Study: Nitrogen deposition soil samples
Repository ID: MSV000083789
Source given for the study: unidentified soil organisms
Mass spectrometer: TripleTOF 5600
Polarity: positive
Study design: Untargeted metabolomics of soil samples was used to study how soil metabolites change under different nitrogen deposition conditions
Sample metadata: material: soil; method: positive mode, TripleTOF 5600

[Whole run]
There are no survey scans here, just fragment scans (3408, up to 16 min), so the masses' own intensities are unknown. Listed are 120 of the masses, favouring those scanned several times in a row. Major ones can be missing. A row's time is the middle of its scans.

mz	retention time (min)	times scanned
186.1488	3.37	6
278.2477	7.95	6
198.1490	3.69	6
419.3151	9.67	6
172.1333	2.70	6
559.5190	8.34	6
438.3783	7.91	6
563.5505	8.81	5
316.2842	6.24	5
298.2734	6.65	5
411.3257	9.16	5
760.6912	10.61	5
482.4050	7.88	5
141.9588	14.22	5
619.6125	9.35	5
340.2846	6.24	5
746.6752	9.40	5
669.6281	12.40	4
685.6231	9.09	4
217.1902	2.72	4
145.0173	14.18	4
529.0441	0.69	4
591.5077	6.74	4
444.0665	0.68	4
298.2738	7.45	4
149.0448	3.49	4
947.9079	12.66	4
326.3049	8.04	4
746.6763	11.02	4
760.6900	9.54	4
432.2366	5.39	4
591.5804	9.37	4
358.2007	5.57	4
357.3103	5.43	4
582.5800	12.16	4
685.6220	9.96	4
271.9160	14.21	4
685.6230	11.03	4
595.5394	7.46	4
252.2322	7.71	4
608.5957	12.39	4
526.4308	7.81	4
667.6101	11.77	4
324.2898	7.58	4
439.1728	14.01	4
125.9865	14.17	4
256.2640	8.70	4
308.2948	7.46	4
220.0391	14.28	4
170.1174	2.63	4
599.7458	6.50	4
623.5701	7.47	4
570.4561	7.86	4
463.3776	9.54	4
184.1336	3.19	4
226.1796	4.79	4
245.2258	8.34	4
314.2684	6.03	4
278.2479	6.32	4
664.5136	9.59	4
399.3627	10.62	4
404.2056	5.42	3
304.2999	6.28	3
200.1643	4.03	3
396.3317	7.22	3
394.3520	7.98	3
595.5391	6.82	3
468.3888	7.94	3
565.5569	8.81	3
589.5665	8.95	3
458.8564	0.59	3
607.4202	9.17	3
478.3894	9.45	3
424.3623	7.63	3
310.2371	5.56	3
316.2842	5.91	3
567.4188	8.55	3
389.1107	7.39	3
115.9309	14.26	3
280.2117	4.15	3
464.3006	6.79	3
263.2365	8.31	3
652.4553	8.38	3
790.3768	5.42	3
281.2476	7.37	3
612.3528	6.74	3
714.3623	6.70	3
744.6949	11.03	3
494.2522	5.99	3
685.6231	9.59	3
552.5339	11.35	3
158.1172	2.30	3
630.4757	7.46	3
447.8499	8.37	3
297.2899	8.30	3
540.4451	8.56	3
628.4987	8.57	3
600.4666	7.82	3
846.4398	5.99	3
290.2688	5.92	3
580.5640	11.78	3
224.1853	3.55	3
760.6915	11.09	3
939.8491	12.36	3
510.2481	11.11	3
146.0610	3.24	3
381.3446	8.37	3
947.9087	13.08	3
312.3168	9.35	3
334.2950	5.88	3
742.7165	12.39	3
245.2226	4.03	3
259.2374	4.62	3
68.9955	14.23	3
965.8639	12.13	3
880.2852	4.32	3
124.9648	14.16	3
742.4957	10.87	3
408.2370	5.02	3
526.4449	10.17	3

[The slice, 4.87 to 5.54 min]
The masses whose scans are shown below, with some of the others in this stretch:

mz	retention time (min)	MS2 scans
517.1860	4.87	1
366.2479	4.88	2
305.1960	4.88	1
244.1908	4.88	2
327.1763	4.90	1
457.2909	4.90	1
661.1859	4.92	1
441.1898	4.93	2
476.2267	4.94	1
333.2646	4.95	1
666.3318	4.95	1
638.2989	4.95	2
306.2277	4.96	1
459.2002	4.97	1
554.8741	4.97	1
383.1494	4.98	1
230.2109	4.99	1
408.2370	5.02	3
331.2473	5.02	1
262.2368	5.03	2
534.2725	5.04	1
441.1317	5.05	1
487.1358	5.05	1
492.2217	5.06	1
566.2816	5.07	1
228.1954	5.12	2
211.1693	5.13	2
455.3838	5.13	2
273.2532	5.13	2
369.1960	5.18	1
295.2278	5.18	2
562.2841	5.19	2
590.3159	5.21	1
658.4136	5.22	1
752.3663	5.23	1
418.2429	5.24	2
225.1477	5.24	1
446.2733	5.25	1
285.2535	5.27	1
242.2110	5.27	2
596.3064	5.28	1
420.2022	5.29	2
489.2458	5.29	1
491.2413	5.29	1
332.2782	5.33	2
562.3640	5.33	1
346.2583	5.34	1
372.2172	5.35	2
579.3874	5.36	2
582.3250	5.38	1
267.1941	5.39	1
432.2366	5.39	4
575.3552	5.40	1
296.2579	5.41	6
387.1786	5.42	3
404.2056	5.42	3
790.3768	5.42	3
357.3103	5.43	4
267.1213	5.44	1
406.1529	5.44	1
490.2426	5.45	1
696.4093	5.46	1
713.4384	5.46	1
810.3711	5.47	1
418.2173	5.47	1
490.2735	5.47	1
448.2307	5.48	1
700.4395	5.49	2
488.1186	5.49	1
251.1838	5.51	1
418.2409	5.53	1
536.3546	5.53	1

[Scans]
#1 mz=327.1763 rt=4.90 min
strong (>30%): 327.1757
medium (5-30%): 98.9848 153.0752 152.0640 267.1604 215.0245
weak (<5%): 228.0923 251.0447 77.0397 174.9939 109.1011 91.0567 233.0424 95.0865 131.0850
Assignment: Best ion formula, uncertain: C15H28NaO6+. Another ion of the same compound would help confirm this. (p = 0.71).
Assigned peaks:
77.0397 C6H5+
95.0865 C7H11+
109.1011 C8H13+
131.0850 C10H11+
153.0752 C5H13O5+
267.1604 C15H23O4+
327.1757 C15H28NaO6+ (precursor)

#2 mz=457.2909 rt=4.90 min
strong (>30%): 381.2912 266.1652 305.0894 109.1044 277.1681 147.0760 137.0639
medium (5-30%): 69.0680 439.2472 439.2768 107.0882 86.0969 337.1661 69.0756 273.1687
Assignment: Low-mass fragments fit 147.0760 C5H11N2O3+, 86.0969 C5H12N+. No confident formula. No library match.

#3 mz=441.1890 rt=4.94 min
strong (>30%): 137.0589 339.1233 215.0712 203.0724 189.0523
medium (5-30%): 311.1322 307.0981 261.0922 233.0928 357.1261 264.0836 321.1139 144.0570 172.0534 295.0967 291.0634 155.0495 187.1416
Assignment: Ion C25H29O7+, likely [M+H]+ of C25H28O7; structure open. (p = 0.75).
Assigned peaks:
137.0589 C8H9O2+
144.0570 C10H8O+•
155.0495 C11H7O+
215.0712 C13H11O3+
261.0922 C18H13O2+
295.0967 C18H15O4+
307.0981 C19H15O4+
321.1139 C20H17O4+
339.1233 C20H19O5+
Structure candidates for C25H28O7 [M+H]+, most likely first:
COc1cc(C2Oc3c(OC)cc(C=CC=O)cc3C2COC(=O)CC(C)C)ccc1O, p=0.44
other, p=0.56

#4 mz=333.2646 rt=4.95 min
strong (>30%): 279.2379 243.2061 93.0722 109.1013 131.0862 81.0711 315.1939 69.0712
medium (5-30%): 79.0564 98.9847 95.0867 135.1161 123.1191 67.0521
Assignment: Low-mass fragments fit 131.0862 C10H11+, 109.1013 C8H13+, 95.0867 C7H11+, 81.0711 C6H9+. No confident formula. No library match.

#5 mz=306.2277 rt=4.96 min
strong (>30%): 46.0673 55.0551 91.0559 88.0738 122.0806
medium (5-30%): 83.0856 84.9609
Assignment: Low-mass fragments fit 122.0806 C4H12NO3+, 83.0856 C6H11+, 55.0551 C4H7+. No confident formula. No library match.

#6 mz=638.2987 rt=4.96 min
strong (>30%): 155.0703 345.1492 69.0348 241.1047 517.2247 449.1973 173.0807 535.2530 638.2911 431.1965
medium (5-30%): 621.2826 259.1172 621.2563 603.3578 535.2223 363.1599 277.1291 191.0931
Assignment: The ion is C28H48NO15+. This scan alone may not settle the call.

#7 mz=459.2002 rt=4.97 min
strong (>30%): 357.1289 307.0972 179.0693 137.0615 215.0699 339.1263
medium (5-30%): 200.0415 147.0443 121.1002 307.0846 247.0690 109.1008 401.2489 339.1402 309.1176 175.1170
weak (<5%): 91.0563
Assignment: Best ion formula, uncertain: C25H31O8+. Another ion of the same compound would help confirm this. Some main peaks are unassigned, so the spectrum may be mixed.

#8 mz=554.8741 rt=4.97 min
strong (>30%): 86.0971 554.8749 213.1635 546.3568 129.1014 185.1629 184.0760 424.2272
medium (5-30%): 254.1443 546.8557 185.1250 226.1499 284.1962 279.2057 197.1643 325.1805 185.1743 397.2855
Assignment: Low-mass fragments fit 86.0971 C5H12N+. No confident formula. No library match.

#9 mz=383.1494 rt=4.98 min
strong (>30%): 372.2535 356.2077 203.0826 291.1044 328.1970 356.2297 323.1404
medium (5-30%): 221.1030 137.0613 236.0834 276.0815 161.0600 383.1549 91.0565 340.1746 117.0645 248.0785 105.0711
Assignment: The ion is C22H23O6+. This scan alone may not settle the call. Some main peaks are unassigned, so the spectrum may be mixed.

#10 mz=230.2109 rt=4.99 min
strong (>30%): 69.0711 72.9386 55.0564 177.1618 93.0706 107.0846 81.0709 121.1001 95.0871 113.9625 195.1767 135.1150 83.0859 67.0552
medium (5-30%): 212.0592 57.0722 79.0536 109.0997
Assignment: Best ion formula, uncertain: C13H28NO2+. This spectrum alone may not be enough to confirm it. Some main peaks are unassigned, so the spectrum may be mixed.

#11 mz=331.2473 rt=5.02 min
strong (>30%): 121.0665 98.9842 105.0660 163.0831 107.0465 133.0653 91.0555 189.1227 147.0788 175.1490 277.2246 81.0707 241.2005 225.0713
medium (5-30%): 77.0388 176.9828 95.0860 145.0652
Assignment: Low-mass fragments fit 95.0860 C7H11+, 91.0555 C7H7+, 81.0707 C6H9+, 77.0388 C6H5+. No confident formula. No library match.

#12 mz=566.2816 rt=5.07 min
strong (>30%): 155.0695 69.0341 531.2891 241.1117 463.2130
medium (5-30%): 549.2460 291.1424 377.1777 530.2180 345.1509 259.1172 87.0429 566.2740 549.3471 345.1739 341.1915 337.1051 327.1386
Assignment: The ion is C25H44NO13+. This scan alone may not settle the call. (p = 0.91).
Assigned peaks:
69.0341 C4H5O+
155.0695 C8H11O3+
241.1117 C15H15NO2+•
259.1172 C12H19O6+
291.1424 C13H23O7+
345.1739 C13H29O10+

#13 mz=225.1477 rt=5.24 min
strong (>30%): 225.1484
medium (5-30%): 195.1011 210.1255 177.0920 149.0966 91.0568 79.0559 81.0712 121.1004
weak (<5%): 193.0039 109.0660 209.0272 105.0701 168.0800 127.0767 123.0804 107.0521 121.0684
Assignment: Ion C13H21O3+, likely [M+H]+ of C13H20O3; structure open. (p = 0.99). Class: Pyrans.
Assigned peaks:
105.0701 C8H9+
109.0660 C7H9O+
121.1004 C9H13+
123.0804 C8H11O+
149.0966 C10H13O+ loss of C3H8O2
177.0920 C11H13O2+
195.1011 C11H15O3+ loss of C2H6
210.1255 C12H18O3+•
225.1484 C13H21O3+ (precursor)

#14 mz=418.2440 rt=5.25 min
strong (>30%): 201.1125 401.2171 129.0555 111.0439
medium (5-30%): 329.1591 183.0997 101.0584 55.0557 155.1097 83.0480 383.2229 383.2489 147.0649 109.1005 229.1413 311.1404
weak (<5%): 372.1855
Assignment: The ion is C20H36NO8+. (p = 1.00).
Assigned peaks:
109.1005 C8H13+
111.0439 C6H7O2+
129.0555 C6H9O3+
147.0649 C6H11O4+
201.1125 C10H17O4+
329.1591 C16H25O7+ loss of C4H11NO
401.2171 C20H33O8+ loss of NH3

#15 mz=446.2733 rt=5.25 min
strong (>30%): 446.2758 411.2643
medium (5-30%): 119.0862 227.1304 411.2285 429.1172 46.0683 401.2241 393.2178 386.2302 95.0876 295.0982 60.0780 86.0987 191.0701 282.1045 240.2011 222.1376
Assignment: Low-mass fragments fit 119.0862 C9H11+. No confident formula. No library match.

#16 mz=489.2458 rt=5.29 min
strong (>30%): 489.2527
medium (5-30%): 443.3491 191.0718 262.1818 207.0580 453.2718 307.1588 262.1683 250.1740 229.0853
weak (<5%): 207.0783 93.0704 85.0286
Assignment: Neutral losses: HCl to 453.2718. Low-mass fragments fit 93.0704 C7H9+, 85.0286 C4H5O2+. No confident formula. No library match.

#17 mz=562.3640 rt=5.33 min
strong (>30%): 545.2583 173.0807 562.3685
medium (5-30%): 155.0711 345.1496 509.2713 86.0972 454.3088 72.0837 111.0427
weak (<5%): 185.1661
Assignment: Low-mass fragments fit 155.0711 C8H11O3+, 86.0972 C5H12N+. No confident formula. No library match.

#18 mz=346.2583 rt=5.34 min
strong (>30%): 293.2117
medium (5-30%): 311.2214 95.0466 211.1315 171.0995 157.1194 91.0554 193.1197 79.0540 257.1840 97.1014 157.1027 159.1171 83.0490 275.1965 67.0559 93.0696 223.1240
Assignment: Best ion formula, uncertain: C18H36NO5+. (p = 0.84).
Assigned peaks:
79.0540 C6H7+
83.0490 C5H7O+
91.0554 C7H7+
93.0696 C7H9+
97.1014 C7H13+
159.1171 C12H15+
293.2117 C18H29O3+ loss of 2 H2O + NH3
311.2214 C18H31O4+ loss of H2O + NH3
Structure candidates for C18H32O5 [M+NH4]+, most likely first:
CCCCCC1CCCCCC(O)CC(O)C(O)C=CC(=O)O1, p=0.18
other, p=0.82

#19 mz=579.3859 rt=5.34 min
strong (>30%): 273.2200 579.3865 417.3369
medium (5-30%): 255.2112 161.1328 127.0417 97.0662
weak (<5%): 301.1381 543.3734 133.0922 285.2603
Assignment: Likely Timosaponin a1, CC1CCC2(OC1)OC1CC3C4CCC5CC(OC6OC(CO)C(O)C(O)C6O)CCC5(C)C4CCC3(C)C1C2C or a close isomer (C33H54O8, [M+H]+). (p = 0.87).
Assigned peaks:
161.1328 C12H17+
255.2112 C19H27+
273.2200 C19H29O+
417.3369 C27H45O3+
579.3865 C33H55O8+ (precursor)
Structure candidates, most likely first:
Timosaponin a1, CC1CCC2(OC1)OC1CC3C4CCC5CC(OC6OC(CO)C(O)C(O)C6O)CCC5(C)C4CCC3(C)C1C2C as [M+H]+, p=0.49
Asparagoside B, CC(CCC1(O)OC2CC3C4CCC5CC(O)CCC5(C)C4CCC3(C)C2C1C)COC1OC(CO)C(O)C(O)C1O as [M+H-H2O]+, p=0.05
CC1CCC2(OC1)OC1CC3C4CCC5CC(OC(O)C(O)=C(O)C(O)CCO)CCC5(C)C4CCC3(C)C1C2C as [M+H]+, p=0.03
other, p=0.43

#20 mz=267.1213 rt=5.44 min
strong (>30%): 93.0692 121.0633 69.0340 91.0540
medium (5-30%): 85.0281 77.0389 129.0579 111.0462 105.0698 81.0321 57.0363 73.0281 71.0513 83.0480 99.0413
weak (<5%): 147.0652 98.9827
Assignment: The ion is C14H19O5+. (p = 1.00).
Assigned peaks:
69.0340 C4H5O+
73.0281 C3H5O2+
77.0389 C6H5+
85.0281 C4H5O2+
91.0540 C7H7+
93.0692 C7H9+
105.0698 C8H9+
147.0652 C6H11O4+
Structure candidates for C14H20O6 [M+H-H2O]+, most likely first:
Cc1ccc(C2OC(CO)C(O)C(C(O)CO)O2)cc1, p=0.06
Cc1ccc(C2OCC(O)C(C(O)C(O)CO)O2)cc1, p=0.06
other, p=0.88

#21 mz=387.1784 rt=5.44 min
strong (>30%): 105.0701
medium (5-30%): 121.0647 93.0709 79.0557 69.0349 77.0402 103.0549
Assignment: Ion C22H27O6+, likely [M+H]+ of C22H26O6; structure open. (p = 0.90).
Assigned peaks:
93.0709 C7H9+
103.0549 C8H7+
105.0701 C8H9+
121.0647 C8H9O+
Structure candidates for C22H26O6 [M+H]+, most likely first:
Cc1ccc(C2OC3COC(c4ccc(C)cc4)OC3C(C(O)CO)O2)cc1, p=0.51
Cc1ccc(C2OCC(C3OC(c4ccc(C)cc4)OC3C(O)CO)O2)cc1, p=0.05
Cc1ccc(C2OCC(C(O)C(O)C3COC(c4ccc(C)cc4)O3)O2)cc1, p=0.04
other, p=0.40

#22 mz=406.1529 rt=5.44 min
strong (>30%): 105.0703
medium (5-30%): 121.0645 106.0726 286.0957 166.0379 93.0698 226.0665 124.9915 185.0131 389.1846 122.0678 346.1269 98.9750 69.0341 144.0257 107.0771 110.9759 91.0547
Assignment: Low-mass fragments fit 105.0703 C8H9+, 93.0698 C7H9+, 91.0547 C7H7+, 69.0341 C4H5O+. No confident formula. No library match.

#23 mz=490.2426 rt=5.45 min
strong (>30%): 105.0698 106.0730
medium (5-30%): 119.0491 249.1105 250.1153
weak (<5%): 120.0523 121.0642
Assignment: Ion C26H36NO8+, likely [M+NH4]+ of C26H32O8; structure open. This scan alone may not settle the call. (p = 0.82).
Assigned peaks:
105.0698 C8H9+
119.0491 C8H7O+
121.0642 C8H9O+
Structure candidates for C26H32O8 [M+NH4]+, most likely first:
COc1cc(C(OC)C(COC(=O)CC(C)C)Oc2ccc(C=CC=O)cc2OC)ccc1O (in silico), p=0.13
other, p=0.87

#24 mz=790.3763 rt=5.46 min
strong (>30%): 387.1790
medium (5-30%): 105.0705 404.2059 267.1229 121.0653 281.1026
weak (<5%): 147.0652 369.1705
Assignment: Elutes with scan 21, and together they fit one molecule, C22H26O6, as [M+H]+ there and [2M+NH4]+ here. So this ion is probably C44H56NO12+.
Assigned peaks:
105.0705 C8H9+
121.0653 C8H9O+
147.0652 C6H11O4+
267.1229 C14H19O5+
281.1026 C14H17O6+
369.1705 C22H25O5+
387.1790 C22H27O6+
404.2059 C22H30NO6+

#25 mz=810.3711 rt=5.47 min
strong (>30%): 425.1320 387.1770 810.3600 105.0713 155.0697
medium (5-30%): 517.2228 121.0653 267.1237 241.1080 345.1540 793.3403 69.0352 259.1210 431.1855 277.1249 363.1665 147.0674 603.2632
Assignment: Likely CC(O)CC(=O)OC(C)CC(=O)OC(C)CC(=O)OC(C)CC(=O)OC(C)CC(=O)OC(C)CC(=O)OC(C)CC(=O)OC(C)CC(=O)OC(C)CC(=O)O (C36H56O19, [M+NH4]+). (p = 0.74).
Assigned peaks:
121.0653 C8H9O+
155.0697 C8H11O3+
241.1080 C12H17O5+
259.1210 C15H17NO3+•
267.1237 C14H19O5+
345.1540 C16H25O8+
363.1665 C16H27O9+
387.1770 C29H23O+
431.1855 C27H27O5+
603.2632 C28H43O14+
Structure candidates for C36H56O19 [M+NH4]+, most likely first:
CC(O)CC(=O)OC(C)CC(=O)OC(C)CC(=O)OC(C)CC(=O)OC(C)CC(=O)OC(C)CC(=O)OC(C)CC(=O)OC(C)CC(=O)OC(C)CC(=O)O, p=0.74
other, p=0.26

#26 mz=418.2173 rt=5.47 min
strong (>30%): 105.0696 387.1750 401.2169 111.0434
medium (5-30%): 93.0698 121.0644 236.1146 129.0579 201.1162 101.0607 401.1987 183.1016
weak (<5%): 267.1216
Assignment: Neutral losses: CH5N to 387.1750. Low-mass fragments fit 105.0696 C8H9+, 101.0607 C5H9O2+, 93.0698 C7H9+. Tentative formulas, best first: C18H32N3O8+ 0.11. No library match.

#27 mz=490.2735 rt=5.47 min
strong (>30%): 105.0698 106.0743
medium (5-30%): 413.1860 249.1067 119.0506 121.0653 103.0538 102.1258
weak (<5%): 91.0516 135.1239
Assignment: Low-mass fragments fit 121.0653 C8H9O+, 105.0698 C8H9+, 103.0538 C8H7+. No confident formula. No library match.

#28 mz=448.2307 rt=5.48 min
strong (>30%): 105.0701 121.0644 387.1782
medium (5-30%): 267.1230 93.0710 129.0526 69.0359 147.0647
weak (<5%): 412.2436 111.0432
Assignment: Low-mass fragments fit 105.0701 C8H9+, 93.0710 C7H9+. Tentative formulas, best first: C22H35NNaO7+ 0.10. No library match.

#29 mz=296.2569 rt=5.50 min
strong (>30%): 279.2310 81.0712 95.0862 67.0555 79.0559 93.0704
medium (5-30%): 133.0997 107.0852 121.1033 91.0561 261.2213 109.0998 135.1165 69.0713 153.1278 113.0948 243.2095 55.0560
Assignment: The ion is C18H34NO2+. This scan alone may not settle the call.

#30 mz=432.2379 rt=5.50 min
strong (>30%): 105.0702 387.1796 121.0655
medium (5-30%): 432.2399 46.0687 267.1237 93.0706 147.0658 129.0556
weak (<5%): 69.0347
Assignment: Best ion formula, uncertain: C24H34NO6+. (p = 0.85).
Assigned peaks:
69.0347 C4H5O+
93.0706 C7H9+
105.0702 C8H9+
121.0655 C8H9O+
129.0556 C6H9O3+
147.0658 C6H11O4+
267.1237 C14H19O5+
387.1796 C22H27O6+ loss of C2H7N
432.2399 C24H34NO6+ (precursor)

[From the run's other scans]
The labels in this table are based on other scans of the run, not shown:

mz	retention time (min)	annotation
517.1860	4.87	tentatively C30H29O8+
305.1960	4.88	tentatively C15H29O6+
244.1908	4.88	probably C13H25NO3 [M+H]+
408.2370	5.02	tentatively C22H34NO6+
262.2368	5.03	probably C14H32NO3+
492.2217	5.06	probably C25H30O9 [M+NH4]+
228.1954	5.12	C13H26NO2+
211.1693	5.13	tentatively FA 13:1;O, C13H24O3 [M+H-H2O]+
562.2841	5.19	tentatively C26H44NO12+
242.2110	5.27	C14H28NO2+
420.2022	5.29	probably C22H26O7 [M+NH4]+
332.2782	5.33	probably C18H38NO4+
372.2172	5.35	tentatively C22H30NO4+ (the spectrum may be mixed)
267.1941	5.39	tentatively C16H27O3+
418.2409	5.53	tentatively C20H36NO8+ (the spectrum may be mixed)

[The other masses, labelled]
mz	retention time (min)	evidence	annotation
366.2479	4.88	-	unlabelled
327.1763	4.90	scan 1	tentatively C15H28NaO6+
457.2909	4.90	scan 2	unlabelled
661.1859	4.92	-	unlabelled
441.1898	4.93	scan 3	probably C25H28O7 [M+H]+
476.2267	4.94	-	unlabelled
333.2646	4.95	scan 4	unlabelled
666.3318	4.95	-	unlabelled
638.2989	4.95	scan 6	probably C28H48NO15+
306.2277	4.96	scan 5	unlabelled
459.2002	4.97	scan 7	tentatively C25H31O8+ (the spectrum may be mixed)
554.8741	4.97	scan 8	unlabelled
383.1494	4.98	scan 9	probably C22H23O6+ (the spectrum may be mixed)
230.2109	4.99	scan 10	tentatively C13H28NO2+ (the spectrum may be mixed)
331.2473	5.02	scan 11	unlabelled
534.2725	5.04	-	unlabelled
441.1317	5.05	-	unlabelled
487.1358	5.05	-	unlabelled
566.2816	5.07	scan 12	probably C25H44NO13+
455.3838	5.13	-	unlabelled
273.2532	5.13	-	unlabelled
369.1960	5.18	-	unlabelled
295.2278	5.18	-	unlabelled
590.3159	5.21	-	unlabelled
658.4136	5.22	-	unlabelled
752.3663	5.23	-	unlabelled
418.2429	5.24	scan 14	C20H36NO8+
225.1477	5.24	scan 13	probably C13H20O3 [M+H]+
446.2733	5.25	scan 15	unlabelled
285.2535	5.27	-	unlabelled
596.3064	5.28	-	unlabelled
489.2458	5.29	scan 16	unlabelled
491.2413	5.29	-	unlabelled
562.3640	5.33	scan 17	unlabelled
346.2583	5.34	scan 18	tentatively C18H36NO5+
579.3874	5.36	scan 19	likely Timosaponin a1 or an isomer, C33H54O8 [M+H]+
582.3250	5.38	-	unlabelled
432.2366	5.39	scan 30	tentatively C24H34NO6+
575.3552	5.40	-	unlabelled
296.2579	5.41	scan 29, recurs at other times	probably C18H34NO2+ (perhaps background, or a peak's tail)
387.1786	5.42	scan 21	probably C22H26O6 [M+H]+
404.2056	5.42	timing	probably [M+NH4]+ of the molecule that gives 387.1786 (C22H26O6)
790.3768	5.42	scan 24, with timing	probably [2M+NH4]+ of the molecule that gives 387.1786 (C22H26O6)
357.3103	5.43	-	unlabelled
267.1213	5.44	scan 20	C14H19O5+
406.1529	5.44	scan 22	unlabelled
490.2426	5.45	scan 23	probably C26H32O8 [M+NH4]+
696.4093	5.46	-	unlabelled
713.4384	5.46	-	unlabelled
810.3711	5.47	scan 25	likely CC(O)CC(=O)OC(C)CC(=O)OC(C)CC(=O)OC(C)CC(=O)OC(C)CC(=O)OC(C)CC(=O)OC(C)CC(=O)OC(C)CC(=O)OC(C)CC(=O)O, C36H56O19 [M+NH4]+, usually a lab contaminant
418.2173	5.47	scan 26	unlabelled
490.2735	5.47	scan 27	unlabelled
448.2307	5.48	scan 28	unlabelled
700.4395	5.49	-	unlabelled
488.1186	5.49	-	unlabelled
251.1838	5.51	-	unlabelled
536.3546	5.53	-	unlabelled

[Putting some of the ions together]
- At 5.42 min, 3 masses probably come from one molecule, C22H26O6: 387.1786 [M+H]+, 404.2056 [M+NH4]+ and 790.3768 [2M+NH4]+.